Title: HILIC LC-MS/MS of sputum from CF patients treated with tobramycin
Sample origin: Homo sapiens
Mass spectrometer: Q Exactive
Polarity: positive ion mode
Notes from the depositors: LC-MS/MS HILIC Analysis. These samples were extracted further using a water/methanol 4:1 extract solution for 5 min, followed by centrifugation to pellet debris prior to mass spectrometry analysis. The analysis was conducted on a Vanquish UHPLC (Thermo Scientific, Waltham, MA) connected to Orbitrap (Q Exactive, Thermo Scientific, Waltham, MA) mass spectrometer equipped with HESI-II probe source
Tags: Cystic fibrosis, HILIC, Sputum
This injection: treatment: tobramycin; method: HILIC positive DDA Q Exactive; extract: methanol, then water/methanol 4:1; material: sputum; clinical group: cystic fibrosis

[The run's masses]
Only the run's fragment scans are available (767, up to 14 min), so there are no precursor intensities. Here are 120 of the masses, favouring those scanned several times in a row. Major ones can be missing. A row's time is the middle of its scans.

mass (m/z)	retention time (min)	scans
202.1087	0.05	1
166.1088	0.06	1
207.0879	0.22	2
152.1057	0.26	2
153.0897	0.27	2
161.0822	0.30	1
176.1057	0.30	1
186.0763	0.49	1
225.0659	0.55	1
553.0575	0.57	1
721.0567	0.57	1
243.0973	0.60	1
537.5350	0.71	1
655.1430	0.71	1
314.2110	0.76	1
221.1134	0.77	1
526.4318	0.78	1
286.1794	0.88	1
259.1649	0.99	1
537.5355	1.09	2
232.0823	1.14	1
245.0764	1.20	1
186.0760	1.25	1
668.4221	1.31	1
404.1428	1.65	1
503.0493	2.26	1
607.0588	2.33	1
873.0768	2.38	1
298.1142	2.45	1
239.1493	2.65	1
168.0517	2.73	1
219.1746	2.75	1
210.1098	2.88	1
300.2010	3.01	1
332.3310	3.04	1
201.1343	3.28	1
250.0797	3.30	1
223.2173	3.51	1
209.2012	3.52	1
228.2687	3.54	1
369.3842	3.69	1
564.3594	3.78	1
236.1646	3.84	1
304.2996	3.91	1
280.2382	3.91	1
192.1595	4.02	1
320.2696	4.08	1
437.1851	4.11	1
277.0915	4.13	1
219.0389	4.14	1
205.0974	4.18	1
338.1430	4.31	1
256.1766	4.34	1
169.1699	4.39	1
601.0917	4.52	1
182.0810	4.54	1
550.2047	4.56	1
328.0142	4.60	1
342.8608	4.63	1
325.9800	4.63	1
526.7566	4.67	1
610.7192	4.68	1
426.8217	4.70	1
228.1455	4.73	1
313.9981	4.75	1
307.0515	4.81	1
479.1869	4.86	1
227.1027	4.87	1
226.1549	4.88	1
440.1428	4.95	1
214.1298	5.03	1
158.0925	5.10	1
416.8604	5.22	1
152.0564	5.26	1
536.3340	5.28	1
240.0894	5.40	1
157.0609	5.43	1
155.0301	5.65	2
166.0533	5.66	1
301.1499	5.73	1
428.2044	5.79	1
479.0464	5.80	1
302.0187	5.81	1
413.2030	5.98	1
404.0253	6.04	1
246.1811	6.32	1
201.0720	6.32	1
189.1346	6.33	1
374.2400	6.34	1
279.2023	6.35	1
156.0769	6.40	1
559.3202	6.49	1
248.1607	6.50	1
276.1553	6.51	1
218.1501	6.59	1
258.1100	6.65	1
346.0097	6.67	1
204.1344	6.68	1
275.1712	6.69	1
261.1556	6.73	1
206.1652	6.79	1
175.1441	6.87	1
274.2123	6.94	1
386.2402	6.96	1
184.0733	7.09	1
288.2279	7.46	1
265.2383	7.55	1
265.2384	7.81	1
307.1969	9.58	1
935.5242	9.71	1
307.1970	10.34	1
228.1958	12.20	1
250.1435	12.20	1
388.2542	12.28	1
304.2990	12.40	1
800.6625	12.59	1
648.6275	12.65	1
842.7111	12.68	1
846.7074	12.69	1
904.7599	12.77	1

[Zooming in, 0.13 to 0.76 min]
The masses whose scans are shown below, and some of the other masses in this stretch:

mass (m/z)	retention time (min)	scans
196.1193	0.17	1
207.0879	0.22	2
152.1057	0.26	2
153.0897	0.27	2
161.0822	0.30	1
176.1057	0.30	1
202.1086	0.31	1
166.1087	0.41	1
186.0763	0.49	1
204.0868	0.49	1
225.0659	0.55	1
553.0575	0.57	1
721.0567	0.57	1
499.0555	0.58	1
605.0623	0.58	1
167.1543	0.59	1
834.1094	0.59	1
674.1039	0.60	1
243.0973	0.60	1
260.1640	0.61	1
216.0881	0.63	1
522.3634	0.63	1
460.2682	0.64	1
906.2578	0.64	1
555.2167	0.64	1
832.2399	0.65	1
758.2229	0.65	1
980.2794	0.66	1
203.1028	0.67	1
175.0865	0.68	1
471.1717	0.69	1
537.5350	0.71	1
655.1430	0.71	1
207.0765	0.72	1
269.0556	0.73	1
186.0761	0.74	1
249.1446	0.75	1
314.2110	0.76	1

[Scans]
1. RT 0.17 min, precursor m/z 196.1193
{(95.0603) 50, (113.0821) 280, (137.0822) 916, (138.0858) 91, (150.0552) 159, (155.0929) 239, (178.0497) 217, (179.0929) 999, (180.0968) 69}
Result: C8H14N5O+; most likely C8H13N5O as [M+H]+. No structure assigned. (p = 0.76)

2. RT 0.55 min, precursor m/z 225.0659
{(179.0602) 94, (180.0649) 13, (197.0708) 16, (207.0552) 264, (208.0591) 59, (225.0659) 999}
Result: [M+H]+ of C13H8N2O2: phenazine-1-carboxylic acid, O=C(O)c1cccc2nc3ccccc3nc12. (p = 0.95). Likely class: Diazanaphthalenes.
Ranked candidates for C13H8N2O2 [M+H]+:
phenazine-1-carboxylic acid, O=C(O)c1cccc2nc3ccccc3nc12 (0.95)
something else (0.05)

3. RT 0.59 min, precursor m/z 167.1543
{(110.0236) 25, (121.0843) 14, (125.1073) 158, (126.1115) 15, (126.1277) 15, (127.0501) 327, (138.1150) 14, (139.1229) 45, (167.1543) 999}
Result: Precursor loses C2H4 to 139.1229, C3H6 to 125.1073. The ion is C10H19N2+.

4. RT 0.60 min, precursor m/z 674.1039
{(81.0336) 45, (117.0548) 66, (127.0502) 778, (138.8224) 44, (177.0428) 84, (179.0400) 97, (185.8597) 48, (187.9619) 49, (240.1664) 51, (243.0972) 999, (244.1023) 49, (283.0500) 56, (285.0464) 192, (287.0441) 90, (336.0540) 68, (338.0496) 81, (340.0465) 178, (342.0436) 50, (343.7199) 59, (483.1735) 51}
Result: By mass alone: 127.0502 C5H7N2O2+, 117.0548 C5H9O3+.

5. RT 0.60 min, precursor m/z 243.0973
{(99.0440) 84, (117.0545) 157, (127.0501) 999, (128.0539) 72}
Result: Likely Thymidine, Cc1cn(C2CC(O)C(CO)O2)c(=O)[nH]c1=O (C10H14N2O5, [M+H]+). (p = 0.86). Likely class: Pyrimidine nucleosides.
Ranked candidates for C10H14N2O5 [M+H]+:
Thymidine, Cc1cn(C2CC(O)C(CO)O2)c(=O)[nH]c1=O (0.86)
CC=C1C(=O)NC(=O)N1C1CC(O)C(CO)O1 (0.04)
something else (0.10)

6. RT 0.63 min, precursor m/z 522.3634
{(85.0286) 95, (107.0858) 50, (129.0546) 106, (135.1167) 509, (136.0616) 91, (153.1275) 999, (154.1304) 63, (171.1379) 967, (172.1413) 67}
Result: Likely Rha-C10-C10, CCCCCCCC(CC(=O)O)OC(=O)CC(CCCCCCC)OC1OC(C)C(O)C(O)C1O or a close isomer (C26H48O9, [M+NH4]+). (p = 0.75) Likely class: Fatty Acyls.

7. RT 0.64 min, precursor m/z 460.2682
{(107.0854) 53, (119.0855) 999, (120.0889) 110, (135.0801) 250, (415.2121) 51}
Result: By mass alone: 119.0855 C9H11+, 107.0854 C8H11+.

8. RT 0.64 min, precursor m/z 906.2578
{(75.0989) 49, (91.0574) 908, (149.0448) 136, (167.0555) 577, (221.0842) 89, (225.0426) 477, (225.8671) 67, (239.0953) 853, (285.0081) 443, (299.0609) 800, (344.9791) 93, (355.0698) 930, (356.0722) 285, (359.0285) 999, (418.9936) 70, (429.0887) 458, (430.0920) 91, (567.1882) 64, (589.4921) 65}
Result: Likely siloxane background ion. (p = 0.95)

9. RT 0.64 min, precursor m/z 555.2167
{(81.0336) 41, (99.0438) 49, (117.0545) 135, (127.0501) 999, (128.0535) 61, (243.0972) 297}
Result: By mass alone: 127.0501 C5H7N2O2+, 117.0545 C5H9O3+.

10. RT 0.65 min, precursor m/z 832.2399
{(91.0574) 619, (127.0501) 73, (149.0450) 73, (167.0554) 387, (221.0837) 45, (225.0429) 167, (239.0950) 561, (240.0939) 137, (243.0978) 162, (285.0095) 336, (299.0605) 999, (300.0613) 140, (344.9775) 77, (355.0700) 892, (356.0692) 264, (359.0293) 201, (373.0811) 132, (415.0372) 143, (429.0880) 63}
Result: Likely siloxane background ion. (p = 0.95)

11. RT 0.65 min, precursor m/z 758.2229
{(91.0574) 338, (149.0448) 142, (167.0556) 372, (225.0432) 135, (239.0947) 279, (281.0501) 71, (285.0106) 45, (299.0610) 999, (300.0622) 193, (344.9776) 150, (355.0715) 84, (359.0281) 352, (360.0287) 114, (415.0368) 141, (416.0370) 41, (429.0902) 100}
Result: Likely siloxane background ion. (p = 0.95)

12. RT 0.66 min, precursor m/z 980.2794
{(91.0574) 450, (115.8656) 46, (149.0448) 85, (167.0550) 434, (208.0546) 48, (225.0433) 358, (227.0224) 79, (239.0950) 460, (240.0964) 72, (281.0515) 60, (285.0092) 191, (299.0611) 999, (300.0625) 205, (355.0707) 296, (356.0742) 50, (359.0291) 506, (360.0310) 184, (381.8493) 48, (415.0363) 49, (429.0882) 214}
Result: Likely siloxane background ion. (p = 0.95)

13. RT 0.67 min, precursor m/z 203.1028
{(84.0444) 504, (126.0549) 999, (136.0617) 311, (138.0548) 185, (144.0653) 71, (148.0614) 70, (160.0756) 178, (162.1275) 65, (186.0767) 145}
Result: The ion is C8H15N2O4+. (p = 0.99)

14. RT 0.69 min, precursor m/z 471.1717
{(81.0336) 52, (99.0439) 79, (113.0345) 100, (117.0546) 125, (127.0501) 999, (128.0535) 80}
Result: By mass alone: 127.0501 C5H7N2O2+, 117.0546 C5H9O3+, 113.0345 C4H5N2O2+, 99.0439 C5H7O2+, 81.0336 C5H5O+.

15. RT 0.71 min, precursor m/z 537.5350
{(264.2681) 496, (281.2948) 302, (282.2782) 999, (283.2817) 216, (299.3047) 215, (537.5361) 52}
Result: Ion formula probably C34H69N2O2+. (p = 0.63).
Ranked candidates for C34H68N2O2 [M+H]+:
N-[2-(hexadecanoylamino)ethyl]hexadecanamide, CCCCCCCCCCCCCCCC(=O)NCCNC(=O)CCCCCCCCCCCCCCC (0.23)
N-(2-aminoethyl)-N-hexadecanoylhexadecanamide, CCCCCCCCCCCCCCCC(=O)N(CCN)C(=O)CCCCCCCCCCCCCCC (0.04)
something else (0.73)

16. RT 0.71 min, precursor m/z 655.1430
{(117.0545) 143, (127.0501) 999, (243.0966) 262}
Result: By mass alone: 127.0501 C5H7N2O2+, 117.0545 C5H9O3+.

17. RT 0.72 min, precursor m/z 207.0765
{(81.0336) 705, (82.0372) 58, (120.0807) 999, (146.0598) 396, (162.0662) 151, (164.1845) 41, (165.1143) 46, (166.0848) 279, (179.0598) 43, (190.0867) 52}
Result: Ion formula probably C10H11N2O3+. (p = 0.90).
Ranked candidates:
1-(furan-2-ylmethyl)-5-methylpyrimidine-2,4-dione, Cc1cn(Cc2ccco2)c(=O)[nH]c1=O as [M+H]+ (0.08)
Stavudine, Cc1cn(C2C=CC(CO)O2)c(=O)nc1O as [M+H-H2O]+ (0.03)
something else (0.89)

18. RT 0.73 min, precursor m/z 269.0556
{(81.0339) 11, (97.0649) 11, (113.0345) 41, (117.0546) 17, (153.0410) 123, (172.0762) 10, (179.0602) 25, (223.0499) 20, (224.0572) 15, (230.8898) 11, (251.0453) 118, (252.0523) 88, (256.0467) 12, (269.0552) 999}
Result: Precursor loses H2O to 251.0453, CH2O2 to 223.0499. C14H9N2O4+; most likely C14H8N2O4 as [M+H]+. No structure assigned. (p = 0.94).
Ranked candidates for C14H8N2O4 [M+H]+:
Phenazine-1,6-dicarboxylic acid, O=C(O)c1cccc2nc3c(C(=O)O)cccc3nc12 (0.12)
phenazine-1,9-dicarboxylic acid, O=C(O)c1cccc2nc3cccc(C(=O)O)c3nc12 (0.04)
something else (0.84)

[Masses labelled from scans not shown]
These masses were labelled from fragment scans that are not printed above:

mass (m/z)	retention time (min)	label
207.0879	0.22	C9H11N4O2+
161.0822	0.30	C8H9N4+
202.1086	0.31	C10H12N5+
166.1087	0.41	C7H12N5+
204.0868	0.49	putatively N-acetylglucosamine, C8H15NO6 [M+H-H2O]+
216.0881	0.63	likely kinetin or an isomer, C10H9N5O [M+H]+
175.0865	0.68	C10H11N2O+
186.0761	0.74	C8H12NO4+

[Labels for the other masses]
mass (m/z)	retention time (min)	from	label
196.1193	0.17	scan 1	probably C8H13N5O [M+H]+
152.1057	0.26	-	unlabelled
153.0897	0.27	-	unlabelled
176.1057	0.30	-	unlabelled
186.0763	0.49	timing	probably [M+H-2H2O]+ of the molecule that gives 204.0868 (putatively N-acetylglucosamine)
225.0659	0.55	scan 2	phenazine-1-carboxylic acid, C13H8N2O2 [M+H]+
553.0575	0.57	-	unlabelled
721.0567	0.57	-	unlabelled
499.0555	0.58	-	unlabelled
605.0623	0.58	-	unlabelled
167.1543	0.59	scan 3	probably C10H19N2+
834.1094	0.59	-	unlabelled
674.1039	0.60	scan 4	unlabelled
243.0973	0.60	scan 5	likely Thymidine, C10H14N2O5 [M+H]+
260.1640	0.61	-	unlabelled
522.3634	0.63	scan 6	likely Rha-C10-C10 or an isomer, C26H48O9 [M+NH4]+
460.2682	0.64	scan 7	unlabelled
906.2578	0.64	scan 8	probably a siloxane background ion
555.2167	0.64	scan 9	unlabelled
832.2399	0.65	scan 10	probably a siloxane background ion
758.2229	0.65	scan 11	probably a siloxane background ion
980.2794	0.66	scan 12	probably a siloxane background ion
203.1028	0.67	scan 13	C8H15N2O4+
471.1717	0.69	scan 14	unlabelled
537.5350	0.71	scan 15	tentatively C34H69N2O2+
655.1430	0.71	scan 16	unlabelled
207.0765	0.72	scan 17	tentatively C10H11N2O3+
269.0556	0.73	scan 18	probably C14H8N2O4 [M+H]+
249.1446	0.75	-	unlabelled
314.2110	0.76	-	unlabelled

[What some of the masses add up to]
- At 0.49 min, 2 masses probably come from one molecule, putatively N-acetylglucosamine (C8H15NO6): 204.0868 [M+H-H2O]+ and 186.0763 [M+H-2H2O]+.